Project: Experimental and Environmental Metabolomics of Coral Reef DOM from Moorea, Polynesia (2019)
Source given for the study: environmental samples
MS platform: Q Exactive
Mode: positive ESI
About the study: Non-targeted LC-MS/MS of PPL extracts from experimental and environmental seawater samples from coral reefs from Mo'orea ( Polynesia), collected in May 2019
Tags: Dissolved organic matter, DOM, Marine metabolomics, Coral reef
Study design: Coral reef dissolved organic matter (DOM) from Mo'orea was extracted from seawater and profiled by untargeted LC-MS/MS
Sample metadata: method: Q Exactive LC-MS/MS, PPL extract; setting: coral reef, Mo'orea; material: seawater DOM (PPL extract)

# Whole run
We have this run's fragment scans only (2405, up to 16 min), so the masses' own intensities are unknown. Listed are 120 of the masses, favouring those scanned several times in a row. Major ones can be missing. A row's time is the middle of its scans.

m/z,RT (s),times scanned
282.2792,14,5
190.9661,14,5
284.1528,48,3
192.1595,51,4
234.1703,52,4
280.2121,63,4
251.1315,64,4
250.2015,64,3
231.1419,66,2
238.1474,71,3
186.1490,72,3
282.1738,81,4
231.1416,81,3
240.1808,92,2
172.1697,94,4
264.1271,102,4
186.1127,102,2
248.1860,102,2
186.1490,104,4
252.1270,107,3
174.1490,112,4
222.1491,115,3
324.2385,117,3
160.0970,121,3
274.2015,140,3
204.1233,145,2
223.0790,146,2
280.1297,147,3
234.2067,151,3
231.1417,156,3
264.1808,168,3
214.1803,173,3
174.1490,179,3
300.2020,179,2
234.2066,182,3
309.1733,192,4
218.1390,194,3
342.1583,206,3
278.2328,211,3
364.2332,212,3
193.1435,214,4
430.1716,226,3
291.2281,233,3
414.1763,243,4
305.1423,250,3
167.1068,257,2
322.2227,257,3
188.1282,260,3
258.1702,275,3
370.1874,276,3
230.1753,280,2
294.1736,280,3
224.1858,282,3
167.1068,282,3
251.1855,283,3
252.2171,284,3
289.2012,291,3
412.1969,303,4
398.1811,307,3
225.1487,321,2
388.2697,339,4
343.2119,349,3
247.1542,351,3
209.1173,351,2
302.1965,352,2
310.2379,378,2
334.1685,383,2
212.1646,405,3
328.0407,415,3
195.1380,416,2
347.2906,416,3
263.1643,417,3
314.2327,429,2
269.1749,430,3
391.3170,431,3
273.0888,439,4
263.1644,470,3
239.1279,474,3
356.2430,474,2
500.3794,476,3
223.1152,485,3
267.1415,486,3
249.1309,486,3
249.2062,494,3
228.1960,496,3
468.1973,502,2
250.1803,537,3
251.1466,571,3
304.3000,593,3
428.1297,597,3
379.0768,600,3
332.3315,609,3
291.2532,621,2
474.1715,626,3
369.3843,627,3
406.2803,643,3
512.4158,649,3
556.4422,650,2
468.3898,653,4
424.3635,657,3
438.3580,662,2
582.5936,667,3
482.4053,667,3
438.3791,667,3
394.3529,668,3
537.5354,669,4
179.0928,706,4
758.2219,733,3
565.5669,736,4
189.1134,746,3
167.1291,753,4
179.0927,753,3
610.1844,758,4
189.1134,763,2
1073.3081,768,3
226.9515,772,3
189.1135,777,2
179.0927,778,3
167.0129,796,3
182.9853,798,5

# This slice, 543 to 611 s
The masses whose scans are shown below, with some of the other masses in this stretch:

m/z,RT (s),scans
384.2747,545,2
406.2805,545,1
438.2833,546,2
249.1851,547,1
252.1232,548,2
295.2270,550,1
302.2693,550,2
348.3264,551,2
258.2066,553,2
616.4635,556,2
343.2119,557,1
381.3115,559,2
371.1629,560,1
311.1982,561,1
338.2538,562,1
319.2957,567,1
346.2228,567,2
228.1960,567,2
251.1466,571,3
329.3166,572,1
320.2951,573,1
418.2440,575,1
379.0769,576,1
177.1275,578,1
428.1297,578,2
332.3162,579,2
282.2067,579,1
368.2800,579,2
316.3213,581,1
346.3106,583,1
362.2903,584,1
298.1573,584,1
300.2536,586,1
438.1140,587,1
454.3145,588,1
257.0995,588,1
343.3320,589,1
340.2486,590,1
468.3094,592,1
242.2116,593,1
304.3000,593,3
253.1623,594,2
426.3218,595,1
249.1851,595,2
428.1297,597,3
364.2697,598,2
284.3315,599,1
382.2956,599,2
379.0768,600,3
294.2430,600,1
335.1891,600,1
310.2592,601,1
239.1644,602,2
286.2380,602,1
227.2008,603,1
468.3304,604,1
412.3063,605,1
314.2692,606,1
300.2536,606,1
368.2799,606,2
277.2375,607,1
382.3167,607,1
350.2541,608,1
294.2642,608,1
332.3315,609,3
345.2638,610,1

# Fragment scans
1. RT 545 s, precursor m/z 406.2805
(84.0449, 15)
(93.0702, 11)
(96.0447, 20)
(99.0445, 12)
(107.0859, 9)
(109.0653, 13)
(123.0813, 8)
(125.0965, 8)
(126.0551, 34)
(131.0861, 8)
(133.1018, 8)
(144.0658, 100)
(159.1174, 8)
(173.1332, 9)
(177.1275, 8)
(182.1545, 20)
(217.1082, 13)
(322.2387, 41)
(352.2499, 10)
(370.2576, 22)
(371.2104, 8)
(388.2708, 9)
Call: C20H40NO7+; most likely C20H39NO7 as [M+H]+. No structure assigned. A better scan would help confirm this.
Possible structures for C20H39NO7 [M+H]+ (probability):
CCCCCCCCCCCC(O)CC(=O)NC(C=O)C(O)C(O)C(O)CO, p=0.08
CCCCCCCCCCCC(O)CC(=O)NC1C(O)OC(CO)C(O)C1O (in silico), p=0.07
CCCCCCCCCCCCC(O)C(=O)NC(C=O)C(O)C(O)C(O)CO, p=0.03
CCCCCCCCCCCCC(O)C(=O)NC1C(O)OC(CO)C(O)C1O (in silico), p=0.03
something else, p=0.79
Peaks:
84.0449 C4H6NO+
93.0702 C7H9+
96.0447 C5H6NO+
99.0445 C5H7O2+
107.0859 C8H11+
109.0653 C7H9O+
123.0813 C8H11O+
125.0965 C8H13O+
126.0551 C6H8NO2+
131.0861 C10H11+
133.1018 C10H13+
144.0658 C6H10NO3+
159.1174 C12H15+
173.1332 C13H17+
177.1275 C12H17O+
182.1545 C11H20NO+
217.1082 C10H17O5+
322.2387 C19H32NO3+
388.2708 C20H38NO6+ (loss of H2O)

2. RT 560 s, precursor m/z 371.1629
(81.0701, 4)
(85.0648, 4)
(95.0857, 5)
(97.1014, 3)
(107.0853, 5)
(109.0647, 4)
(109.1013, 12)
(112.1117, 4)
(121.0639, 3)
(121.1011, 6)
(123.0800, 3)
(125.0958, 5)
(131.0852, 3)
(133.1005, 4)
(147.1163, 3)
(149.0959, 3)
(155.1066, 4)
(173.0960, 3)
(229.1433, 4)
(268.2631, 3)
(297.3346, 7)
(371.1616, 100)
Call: Small ions: 155.1066 C9H15O2+, 149.0959 C10H13O+, 131.0852 C10H11+, 125.0958 C8H13O+, 121.1011 C9H13+, 112.1117 C7H14N+, 109.1013 C8H13+, 109.0647 C7H9O+, 107.0853 C8H11+, 97.1014 C7H13+, 95.0857 C7H11+, 85.0648 C5H9O+, 81.0701 C6H9+. No formula scored well. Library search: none.

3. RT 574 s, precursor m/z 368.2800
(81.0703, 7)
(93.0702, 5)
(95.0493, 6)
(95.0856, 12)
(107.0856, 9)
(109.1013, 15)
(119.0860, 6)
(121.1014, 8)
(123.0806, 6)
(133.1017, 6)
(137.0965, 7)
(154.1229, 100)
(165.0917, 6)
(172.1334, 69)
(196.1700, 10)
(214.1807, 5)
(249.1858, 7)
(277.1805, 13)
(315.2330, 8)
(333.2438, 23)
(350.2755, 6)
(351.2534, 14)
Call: The ion is C21H38NO4+.
Peaks:
81.0703 C6H9+
93.0702 C7H9+
95.0493 C6H7O+
95.0856 C7H11+
107.0856 C8H11+
109.1013 C8H13+
119.0860 C9H11+
121.1014 C9H13+
123.0806 C8H11O+
133.1017 C10H13+
137.0965 C9H13O+
154.1229 C9H16NO+
165.0917 C10H13O2+
172.1334 C9H18NO2+
196.1700 C12H22NO+
214.1807 C12H24NO2+
249.1858 C16H25O2+
315.2330 C21H31O2+ (loss of 2 H2O + NH3)
333.2438 C21H33O3+ (loss of H2O + NH3)
351.2534 C21H35O4+ (loss of NH3)

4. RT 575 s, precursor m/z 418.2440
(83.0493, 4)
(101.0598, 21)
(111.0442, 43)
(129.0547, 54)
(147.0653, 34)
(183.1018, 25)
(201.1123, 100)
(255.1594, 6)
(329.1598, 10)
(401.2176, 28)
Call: Tentative: (AA-BD)2 cylic (C20H32O8, [M+NH4]+), O=C1CCCCC(=O)OCCCCOC(=O)CCCCC(=O)OCCCCO1, or a close isomer.
Peaks:
83.0493 C5H7O+
101.0598 C5H9O2+
111.0442 C6H7O2+
129.0547 C6H9O3+
147.0653 C6H11O4+
183.1018 C10H15O3+
201.1123 C10H17O4+
255.1594 C14H23O4+
401.2176 C20H33O8+ (loss of NH3)

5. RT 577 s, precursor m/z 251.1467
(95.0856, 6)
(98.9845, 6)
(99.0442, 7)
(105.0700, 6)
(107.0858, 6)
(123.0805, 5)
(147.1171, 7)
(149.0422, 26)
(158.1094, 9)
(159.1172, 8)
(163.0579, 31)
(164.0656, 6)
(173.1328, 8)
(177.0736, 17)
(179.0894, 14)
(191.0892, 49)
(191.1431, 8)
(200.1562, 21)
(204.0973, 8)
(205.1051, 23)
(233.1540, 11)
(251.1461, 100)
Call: Best ion formula, uncertain: C15H23OS+.
Peaks:
95.0856 C7H11+
105.0700 C8H9+
107.0858 C8H11+
123.0805 C8H11O+
147.1171 C11H15+
149.0422 C9H9S+
158.1094 C12H14+•
159.1172 C12H15+ (loss of C3H8OS)
163.0579 C10H11S+ (loss of C5H12O)
164.0656 C10H12S+•
173.1328 C13H17+ (loss of C2H6OS)
177.0736 C11H13S+ (loss of C4H10O)
179.0894 C11H15S+ (loss of C4H8O)
191.0892 C12H15S+ (loss of C3H8O)
191.1431 C13H19O+ (loss of C2H4S)
200.1562 C15H20+•
204.0973 C13H16S+•
205.1051 C13H17S+ (loss of C2H6O)
251.1461 C15H23OS+ (precursor)

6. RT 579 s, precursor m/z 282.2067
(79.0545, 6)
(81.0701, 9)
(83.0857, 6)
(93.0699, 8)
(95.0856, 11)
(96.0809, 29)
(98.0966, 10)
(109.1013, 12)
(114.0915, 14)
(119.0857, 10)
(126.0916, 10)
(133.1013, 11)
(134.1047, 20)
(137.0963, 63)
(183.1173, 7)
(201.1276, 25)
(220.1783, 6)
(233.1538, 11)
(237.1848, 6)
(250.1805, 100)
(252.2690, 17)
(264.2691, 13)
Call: The ion is C16H28NO3+.
Peaks:
79.0545 C6H7+
81.0701 C6H9+
83.0857 C6H11+
93.0699 C7H9+
95.0856 C7H11+
96.0809 C6H10N+
98.0966 C6H12N+
109.1013 C8H13+
114.0915 C6H12NO+
119.0857 C9H11+
126.0916 C7H12NO+
133.1013 C10H13+
137.0963 C9H13O+
183.1173 C14H15+
201.1276 C14H17O+
233.1538 C15H21O2+
237.1848 C15H25O2+ (loss of CH3NO)
250.1805 C15H24NO2+ (loss of CH4O)

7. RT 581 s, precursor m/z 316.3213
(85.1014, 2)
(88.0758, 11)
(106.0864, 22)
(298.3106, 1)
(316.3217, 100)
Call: The ion is C19H42NO2+.
Peaks:
85.1014 C6H13+
298.3106 C19H40NO+ (loss of H2O)
316.3217 C19H42NO2+ (precursor)

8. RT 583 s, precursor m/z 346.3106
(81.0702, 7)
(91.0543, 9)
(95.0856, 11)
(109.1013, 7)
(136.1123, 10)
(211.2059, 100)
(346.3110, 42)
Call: C23H40NO+; most likely C23H40NO as [M]+. No structure assigned. Class: Benzene and substituted derivatives.
Possible structures for C23H40NO [M]+ (probability):
CCCCCCCCCCC(=O)CCC[N+](C)(C)Cc1ccccc1 (in silico), p=0.17
something else, p=0.83
Peaks:
81.0702 C6H9+
91.0543 C7H7+
95.0856 C7H11+
109.1013 C8H13+
136.1123 C9H14N+
211.2059 C14H27O+
346.3110 C23H40NO+ (precursor)

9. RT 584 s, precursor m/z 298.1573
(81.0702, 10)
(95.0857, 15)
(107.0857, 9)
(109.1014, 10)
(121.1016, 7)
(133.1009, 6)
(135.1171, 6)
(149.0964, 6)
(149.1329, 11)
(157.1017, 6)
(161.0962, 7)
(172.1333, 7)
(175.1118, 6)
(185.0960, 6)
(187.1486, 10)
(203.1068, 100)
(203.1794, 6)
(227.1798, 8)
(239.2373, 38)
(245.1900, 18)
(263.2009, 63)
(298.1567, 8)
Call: Small ions: 172.1333 C9H18NO2+, 157.1017 C12H13+, 149.1329 C11H17+, 149.0964 C10H13O+, 135.1171 C10H15+, 133.1009 C10H13+, 121.1016 C9H13+, 109.1014 C8H13+, 107.0857 C8H11+, 95.0857 C7H11+, 81.0702 C6H9+. No formula scored well. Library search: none.

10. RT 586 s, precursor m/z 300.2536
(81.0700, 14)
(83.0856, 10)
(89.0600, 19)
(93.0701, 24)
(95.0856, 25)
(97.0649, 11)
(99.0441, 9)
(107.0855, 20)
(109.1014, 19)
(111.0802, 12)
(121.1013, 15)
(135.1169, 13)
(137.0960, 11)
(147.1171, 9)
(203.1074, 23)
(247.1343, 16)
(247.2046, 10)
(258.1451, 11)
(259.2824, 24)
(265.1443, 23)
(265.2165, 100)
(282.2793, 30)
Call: C17H34NO3+; most likely C17H30O3 as [M+NH4]+. No structure assigned.
Peaks:
81.0700 C6H9+
83.0856 C6H11+
93.0701 C7H9+
95.0856 C7H11+
97.0649 C6H9O+
99.0441 C5H7O2+
107.0855 C8H11+
109.1014 C8H13+
111.0802 C7H11O+
121.1013 C9H13+
135.1169 C10H15+
137.0960 C9H13O+
147.1171 C11H15+
265.2165 C17H29O2+ (loss of H2O + NH3)

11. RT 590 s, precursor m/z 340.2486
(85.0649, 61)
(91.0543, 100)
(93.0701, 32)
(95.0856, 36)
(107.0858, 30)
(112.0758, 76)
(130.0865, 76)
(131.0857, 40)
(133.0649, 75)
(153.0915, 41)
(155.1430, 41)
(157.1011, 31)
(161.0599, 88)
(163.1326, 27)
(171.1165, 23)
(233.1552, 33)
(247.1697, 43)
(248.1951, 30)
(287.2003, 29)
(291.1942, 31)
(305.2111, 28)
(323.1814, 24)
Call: The ion is C19H34NO4+.
Peaks:
85.0649 C5H9O+
91.0543 C7H7+
93.0701 C7H9+
95.0856 C7H11+
107.0858 C8H11+
131.0857 C10H11+
133.0649 C9H9O+
153.0915 C9H13O2+
155.1430 C10H19O+
157.1011 C12H13+
161.0599 C10H9O2+
163.1326 C8H19O3+
171.1165 C13H15+
247.1697 C16H23O2+
287.2003 C19H27O2+ (loss of 2 H2O + NH3)
305.2111 C19H29O3+ (loss of H2O + NH3)

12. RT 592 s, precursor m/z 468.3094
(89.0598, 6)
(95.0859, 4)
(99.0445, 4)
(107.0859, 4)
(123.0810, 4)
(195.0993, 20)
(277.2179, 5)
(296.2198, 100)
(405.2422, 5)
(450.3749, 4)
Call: Best ion formula, uncertain: C22H47NO7P+. A better scan would help confirm this.

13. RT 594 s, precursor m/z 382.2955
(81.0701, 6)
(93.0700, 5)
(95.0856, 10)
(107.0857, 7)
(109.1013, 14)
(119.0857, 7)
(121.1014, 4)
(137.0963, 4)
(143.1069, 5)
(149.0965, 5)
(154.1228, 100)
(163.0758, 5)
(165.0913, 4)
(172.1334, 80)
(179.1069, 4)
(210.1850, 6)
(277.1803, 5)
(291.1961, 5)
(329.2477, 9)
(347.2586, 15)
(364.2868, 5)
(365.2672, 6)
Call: The ion is C22H40NO4+.
Peaks:
81.0701 C6H9+
93.0700 C7H9+
95.0856 C7H11+
107.0857 C8H11+
109.1013 C8H13+
119.0857 C9H11+
121.1014 C9H13+
137.0963 C9H13O+
143.1069 C8H15O2+
149.0965 C10H13O+
154.1228 C9H16NO+
163.0758 C10H11O2+
165.0913 C10H13O2+
172.1334 C9H18NO2+
179.1069 C11H15O2+
210.1850 C13H24NO+
329.2477 C22H33O2+ (loss of 2 H2O + NH3)
347.2586 C22H35O3+ (loss of H2O + NH3)

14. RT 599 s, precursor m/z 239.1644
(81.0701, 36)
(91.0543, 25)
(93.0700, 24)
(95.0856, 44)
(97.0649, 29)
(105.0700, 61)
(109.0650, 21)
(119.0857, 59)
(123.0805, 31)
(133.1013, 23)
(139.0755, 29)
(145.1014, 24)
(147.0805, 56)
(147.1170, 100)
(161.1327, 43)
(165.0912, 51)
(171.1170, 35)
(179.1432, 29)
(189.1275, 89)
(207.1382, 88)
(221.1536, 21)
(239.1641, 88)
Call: The ion is C14H23O3+.
Peaks:
81.0701 C6H9+
91.0543 C7H7+
93.0700 C7H9+
95.0856 C7H11+
97.0649 C6H9O+
105.0700 C8H9+
109.0650 C7H9O+
119.0857 C9H11+
123.0805 C8H11O+
133.1013 C10H13+
139.0755 C8H11O2+
145.1014 C11H13+
147.1170 C11H15+ (loss of C3H8O3)
161.1327 C12H17+ (loss of C2H6O3)
165.0912 C10H13O2+ (loss of C4H10O)
171.1170 C13H15+
179.1432 C12H19O+ (loss of C2H4O2)
189.1275 C13H17O+
207.1382 C13H19O2+ (loss of CH4O)
221.1536 C14H21O2+ (loss of H2O)
239.1641 C14H23O3+ (precursor)

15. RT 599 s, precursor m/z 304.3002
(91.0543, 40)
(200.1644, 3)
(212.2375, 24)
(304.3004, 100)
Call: [M]+ of C21H38N: Benzododecinium, CCCCCCCCCCCC[N+](C)(C)Cc1ccccc1, or an isomer much like it. Class: Benzene and substituted derivatives.
Peaks:
91.0543 C7H7+
212.2375 C14H30N+ (loss of C7H8)
304.3004 C21H38N+ (precursor)

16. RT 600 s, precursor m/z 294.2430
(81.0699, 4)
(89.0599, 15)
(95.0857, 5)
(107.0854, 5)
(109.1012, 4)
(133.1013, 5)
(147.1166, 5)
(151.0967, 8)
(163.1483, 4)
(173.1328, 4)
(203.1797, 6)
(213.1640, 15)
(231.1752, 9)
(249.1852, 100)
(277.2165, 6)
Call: The ion is C18H32NO2+.
Peaks:
81.0699 C6H9+
95.0857 C7H11+
107.0854 C8H11+
109.1012 C8H13+
133.1013 C10H13+
147.1166 C11H15+
163.1483 C12H19+
203.1797 C15H23+ (loss of C3H9NO2)
213.1640 C16H21+
231.1752 C16H23O+
249.1852 C16H25O2+ (loss of C2H7N)
277.2165 C18H29O2+ (loss of NH3)

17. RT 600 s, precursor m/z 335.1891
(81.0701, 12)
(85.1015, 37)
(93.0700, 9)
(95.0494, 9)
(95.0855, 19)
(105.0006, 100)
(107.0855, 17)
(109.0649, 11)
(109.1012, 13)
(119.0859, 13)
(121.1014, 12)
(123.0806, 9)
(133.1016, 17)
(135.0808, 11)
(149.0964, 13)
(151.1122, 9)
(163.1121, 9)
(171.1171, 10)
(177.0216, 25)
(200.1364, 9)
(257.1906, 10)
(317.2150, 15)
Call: Small ions: 171.1171 C13H15+, 163.1121 C11H15O+, 151.1122 C10H15O+, 149.0964 C10H13O+, 135.0808 C9H11O+, 133.1016 C10H13+, 123.0806 C8H11O+, 121.1014 C9H13+, 119.0859 C9H11+, 109.1012 C8H13+, 109.0649 C7H9O+, 107.0855 C8H11+, 95.0855 C7H11+, 95.0494 C6H7O+, 93.0700 C7H9+, 85.1015 C6H13+, 81.0701 C6H9+. Candidate ion formulas, none certain: C16H31O5S+ 0.13. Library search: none.

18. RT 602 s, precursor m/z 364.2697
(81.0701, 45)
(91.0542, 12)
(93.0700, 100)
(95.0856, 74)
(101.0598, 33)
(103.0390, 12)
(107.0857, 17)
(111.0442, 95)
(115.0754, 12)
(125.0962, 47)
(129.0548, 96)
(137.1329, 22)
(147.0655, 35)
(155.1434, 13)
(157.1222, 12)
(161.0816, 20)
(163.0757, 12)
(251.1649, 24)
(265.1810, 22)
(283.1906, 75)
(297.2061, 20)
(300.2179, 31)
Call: The ion is C18H38NO6+. Class: Fatty Acyls.
Peaks:
81.0701 C6H9+
91.0542 C7H7+
93.0700 C7H9+
95.0856 C7H11+
101.0598 C5H9O2+
103.0390 C4H7O3+
107.0857 C8H11+
111.0442 C6H7O2+
115.0754 C6H11O2+
125.0962 C8H13O+
129.0548 C6H9O3+
137.1329 C10H17+
147.0655 C6H11O4+
155.1434 C10H19O+
157.1222 C9H17O2+
161.0816 C7H13O4+
163.0757 C10H11O2+
251.1649 C15H23O3+
265.1810 C16H25O3+
283.1906 C16H27O4+
297.2061 C17H29O4+
300.2179 C16H30NO4+

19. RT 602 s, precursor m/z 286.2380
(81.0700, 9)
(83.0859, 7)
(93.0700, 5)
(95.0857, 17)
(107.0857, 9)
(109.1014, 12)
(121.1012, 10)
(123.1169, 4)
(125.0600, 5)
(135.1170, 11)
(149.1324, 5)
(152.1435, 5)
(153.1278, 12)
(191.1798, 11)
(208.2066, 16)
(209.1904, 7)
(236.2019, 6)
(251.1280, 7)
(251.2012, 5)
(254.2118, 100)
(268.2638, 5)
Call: C16H32NO3+; most likely C16H31NO3 as [M+H]+. No structure assigned.
Peaks:
81.0700 C6H9+
83.0859 C6H11+
93.0700 C7H9+
95.0857 C7H11+
107.0857 C8H11+
109.1014 C8H13+
121.1012 C9H13+
123.1169 C9H15+
125.0600 C7H9O2+
135.1170 C10H15+
149.1324 C11H17+
152.1435 C10H18N+
153.1278 C10H17O+
191.1798 C14H23+
208.2066 C14H26N+ (loss of C2H6O3)
209.1904 C14H25O+ (loss of C2H7NO2)
236.2019 C15H26NO+
251.2012 C16H27O2+ (loss of H2O + NH3)
254.2118 C15H28NO2+ (loss of CH4O)

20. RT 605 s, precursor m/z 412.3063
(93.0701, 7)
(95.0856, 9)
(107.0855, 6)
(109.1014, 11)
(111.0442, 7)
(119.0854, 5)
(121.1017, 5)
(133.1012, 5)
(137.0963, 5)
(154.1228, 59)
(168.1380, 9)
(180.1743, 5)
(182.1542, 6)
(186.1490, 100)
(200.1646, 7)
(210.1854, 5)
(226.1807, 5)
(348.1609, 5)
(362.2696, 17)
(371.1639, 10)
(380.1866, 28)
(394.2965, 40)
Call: C23H42NO5+; most likely C23H41NO5 as [M+H]+. No structure assigned.
Peaks:
93.0701 C7H9+
95.0856 C7H11+
107.0855 C8H11+
109.1014 C8H13+
111.0442 C6H7O2+
119.0854 C9H11+
121.1017 C9H13+
133.1012 C10H13+
137.0963 C9H13O+
154.1228 C9H16NO+
168.1380 C10H18NO+
180.1743 C12H22N+
182.1542 C11H20NO+
186.1490 C10H20NO2+
200.1646 C11H22NO2+
210.1854 C13H24NO+
226.1807 C13H24NO2+
362.2696 C22H36NO3+
394.2965 C23H40NO4+ (loss of H2O)

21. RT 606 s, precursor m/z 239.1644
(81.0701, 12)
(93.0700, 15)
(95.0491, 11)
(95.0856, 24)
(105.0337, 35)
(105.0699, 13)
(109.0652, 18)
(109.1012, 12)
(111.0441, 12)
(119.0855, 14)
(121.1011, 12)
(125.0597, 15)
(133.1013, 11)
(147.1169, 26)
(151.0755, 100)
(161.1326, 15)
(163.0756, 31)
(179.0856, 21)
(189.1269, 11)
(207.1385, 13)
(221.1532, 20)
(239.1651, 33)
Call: The ion is C14H23O3+.
Peaks:
81.0701 C6H9+
93.0700 C7H9+
95.0491 C6H7O+
95.0856 C7H11+
105.0337 C7H5O+
105.0699 C8H9+
109.0652 C7H9O+
109.1012 C8H13+
111.0441 C6H7O2+
119.0855 C9H11+
121.1011 C9H13+
125.0597 C7H9O2+
133.1013 C10H13+
147.1169 C11H15+ (loss of C3H8O3)
151.0755 C9H11O2+ (loss of C5H12O)
161.1326 C12H17+ (loss of C2H6O3)
189.1269 C13H17O+
207.1385 C13H19O2+ (loss of CH4O)
221.1532 C14H21O2+ (loss of H2O)
239.1651 C14H23O3+ (precursor)

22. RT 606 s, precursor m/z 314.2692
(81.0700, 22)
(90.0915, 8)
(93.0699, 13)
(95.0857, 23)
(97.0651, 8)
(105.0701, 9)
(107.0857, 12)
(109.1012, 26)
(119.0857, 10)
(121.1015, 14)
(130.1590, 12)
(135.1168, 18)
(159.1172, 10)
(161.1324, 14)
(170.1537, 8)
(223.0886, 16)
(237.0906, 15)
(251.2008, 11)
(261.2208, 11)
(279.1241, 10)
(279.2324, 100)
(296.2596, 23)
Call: The ion is C18H36NO3+.
Peaks:
81.0700 C6H9+
93.0699 C7H9+
95.0857 C7H11+
97.0651 C6H9O+
105.0701 C8H9+
107.0857 C8H11+
109.1012 C8H13+
119.0857 C9H11+
121.1015 C9H13+
135.1168 C10H15+
159.1172 C12H15+
161.1324 C12H17+
170.1537 C10H20NO+
251.2008 C16H27O2+
261.2208 C18H29O+ (loss of 2 H2O + NH3)
279.2324 C18H31O2+ (loss of H2O + NH3)
296.2596 C18H34NO2+ (loss of H2O)

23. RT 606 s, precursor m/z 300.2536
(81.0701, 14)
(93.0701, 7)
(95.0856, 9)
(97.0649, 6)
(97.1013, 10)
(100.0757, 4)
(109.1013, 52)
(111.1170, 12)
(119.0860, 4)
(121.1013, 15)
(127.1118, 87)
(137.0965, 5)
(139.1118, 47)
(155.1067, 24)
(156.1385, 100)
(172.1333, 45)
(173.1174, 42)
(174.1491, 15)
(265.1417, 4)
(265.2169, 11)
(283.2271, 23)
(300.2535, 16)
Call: The ion is C17H34NO3+.
Peaks:
81.0701 C6H9+
93.0701 C7H9+
95.0856 C7H11+
97.0649 C6H9O+
97.1013 C7H13+
100.0757 C5H10NO+
109.1013 C8H13+
111.1170 C8H15+
119.0860 C9H11+
121.1013 C9H13+
127.1118 C8H15O+
137.0965 C9H13O+
139.1118 C9H15O+
155.1067 C9H15O2+
156.1385 C9H18NO+
172.1333 C9H18NO2+
173.1174 C9H17O3+
174.1491 C9H20NO2+
265.2169 C17H29O2+ (loss of H2O + NH3)
283.2271 C17H31O3+ (loss of NH3)
300.2535 C17H34NO3+ (precursor)

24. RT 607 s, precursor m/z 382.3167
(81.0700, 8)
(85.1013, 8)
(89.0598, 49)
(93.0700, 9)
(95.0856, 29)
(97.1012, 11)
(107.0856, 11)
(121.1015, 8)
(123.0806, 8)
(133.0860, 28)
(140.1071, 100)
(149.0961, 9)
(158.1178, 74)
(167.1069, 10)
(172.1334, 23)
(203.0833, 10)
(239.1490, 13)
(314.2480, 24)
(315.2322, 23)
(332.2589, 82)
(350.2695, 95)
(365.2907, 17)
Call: The ion is C19H44NO6+.
Peaks:
81.0700 C6H9+
85.1013 C6H13+
89.0598 C4H9O2+
93.0700 C7H9+
95.0856 C7H11+
97.1012 C7H13+
107.0856 C8H11+
121.1015 C9H13+
123.0806 C8H11O+
133.0860 C6H13O3+
149.0961 C10H13O+
158.1178 C8H16NO2+
167.1069 C10H15O2+
172.1334 C9H18NO2+
239.1490 C10H23O6+
365.2907 C19H41O6+ (loss of NH3)

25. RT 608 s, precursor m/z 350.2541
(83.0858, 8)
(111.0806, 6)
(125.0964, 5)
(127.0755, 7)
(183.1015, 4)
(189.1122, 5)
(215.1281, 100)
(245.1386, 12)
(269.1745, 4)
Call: Best ion formula, uncertain: C17H36NO6+. Some main peaks are unassigned, so the spectrum may be mixed.

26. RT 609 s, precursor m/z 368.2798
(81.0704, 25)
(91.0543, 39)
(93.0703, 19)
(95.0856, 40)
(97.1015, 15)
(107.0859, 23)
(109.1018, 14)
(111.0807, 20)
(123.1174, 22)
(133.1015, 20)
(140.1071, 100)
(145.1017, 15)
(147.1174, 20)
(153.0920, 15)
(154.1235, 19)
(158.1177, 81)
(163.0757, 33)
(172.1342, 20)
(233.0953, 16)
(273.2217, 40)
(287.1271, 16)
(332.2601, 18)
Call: The ion is C21H38NO4+.
Peaks:
81.0704 C6H9+
91.0543 C7H7+
93.0703 C7H9+
95.0856 C7H11+
97.1015 C7H13+
107.0859 C8H11+
109.1018 C8H13+
111.0807 C7H11O+
123.1174 C9H15+
133.1015 C10H13+
140.1071 C8H14NO+
145.1017 C11H13+
147.1174 C11H15+
153.0920 C9H13O2+
154.1235 C9H16NO+
158.1177 C8H16NO2+
163.0757 C10H11O2+
172.1342 C9H18NO2+
273.2217 C19H29O+

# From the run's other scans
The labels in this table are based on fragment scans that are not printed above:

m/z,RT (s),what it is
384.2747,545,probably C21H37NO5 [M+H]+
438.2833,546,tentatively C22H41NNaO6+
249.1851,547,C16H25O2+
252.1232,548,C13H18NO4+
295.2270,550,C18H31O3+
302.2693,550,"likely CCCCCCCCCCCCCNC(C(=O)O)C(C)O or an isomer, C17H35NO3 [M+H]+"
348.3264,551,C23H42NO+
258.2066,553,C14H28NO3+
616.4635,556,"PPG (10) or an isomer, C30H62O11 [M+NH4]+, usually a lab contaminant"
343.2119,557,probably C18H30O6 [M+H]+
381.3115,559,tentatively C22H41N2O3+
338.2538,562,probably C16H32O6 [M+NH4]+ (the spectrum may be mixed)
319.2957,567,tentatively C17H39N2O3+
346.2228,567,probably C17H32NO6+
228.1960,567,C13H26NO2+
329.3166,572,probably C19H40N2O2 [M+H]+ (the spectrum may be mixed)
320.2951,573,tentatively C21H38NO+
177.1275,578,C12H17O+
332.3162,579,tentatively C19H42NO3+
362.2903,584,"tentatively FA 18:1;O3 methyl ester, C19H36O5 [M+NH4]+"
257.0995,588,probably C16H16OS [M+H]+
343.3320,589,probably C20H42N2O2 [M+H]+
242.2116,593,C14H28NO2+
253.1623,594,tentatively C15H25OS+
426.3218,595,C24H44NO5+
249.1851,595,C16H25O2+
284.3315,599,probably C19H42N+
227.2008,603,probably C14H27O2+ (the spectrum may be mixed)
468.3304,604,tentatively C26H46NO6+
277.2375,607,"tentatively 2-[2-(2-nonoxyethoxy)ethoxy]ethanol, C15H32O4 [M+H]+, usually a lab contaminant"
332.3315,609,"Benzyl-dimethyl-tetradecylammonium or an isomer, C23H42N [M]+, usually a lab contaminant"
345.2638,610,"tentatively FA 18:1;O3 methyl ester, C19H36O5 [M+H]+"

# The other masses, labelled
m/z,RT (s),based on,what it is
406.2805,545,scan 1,probably C20H39NO7 [M+H]+
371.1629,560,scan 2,unknown
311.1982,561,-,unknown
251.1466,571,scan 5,tentatively C15H23OS+
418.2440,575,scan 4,"tentatively (AA-BD)2 cylic or an isomer, C20H32O8 [M+NH4]+, usually a lab contaminant"
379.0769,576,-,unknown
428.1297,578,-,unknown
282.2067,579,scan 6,C16H28NO3+
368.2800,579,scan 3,C21H38NO4+
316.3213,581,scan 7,C19H42NO2+
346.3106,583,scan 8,probably C23H40NO [M]+
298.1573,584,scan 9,unknown
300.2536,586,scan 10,probably C17H30O3 [M+NH4]+
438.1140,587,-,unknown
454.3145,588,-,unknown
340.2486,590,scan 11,C19H34NO4+
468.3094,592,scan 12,tentatively C22H47NO7P+
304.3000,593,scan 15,"Benzododecinium or an isomer, C21H38N [M]+, usually a lab contaminant"
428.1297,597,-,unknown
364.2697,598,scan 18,C18H38NO6+
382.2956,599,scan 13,C22H40NO4+
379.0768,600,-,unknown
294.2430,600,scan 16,C18H32NO2+
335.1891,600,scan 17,unknown
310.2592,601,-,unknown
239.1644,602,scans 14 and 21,C14H23O3+
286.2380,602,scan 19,probably C16H31NO3 [M+H]+
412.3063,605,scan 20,probably C23H41NO5 [M+H]+
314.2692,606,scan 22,C18H36NO3+
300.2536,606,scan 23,C17H34NO3+
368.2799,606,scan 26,C21H38NO4+
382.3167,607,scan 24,C19H44NO6+
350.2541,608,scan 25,tentatively C17H36NO6+ (the spectrum may be mixed)
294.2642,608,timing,"probably [M+NH4]+ of the molecule that gives 277.2375 (tentatively 2-[2-(2-nonoxyethoxy)ethoxy]ethanol), usually a lab contaminant"

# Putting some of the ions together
- At 607 s, 2 masses probably come from one molecule, tentatively 2-[2-(2-nonoxyethoxy)ethoxy]ethanol (C15H32O4), usually a lab contaminant: 277.2375 [M+H]+ and 294.2642 [M+NH4]+.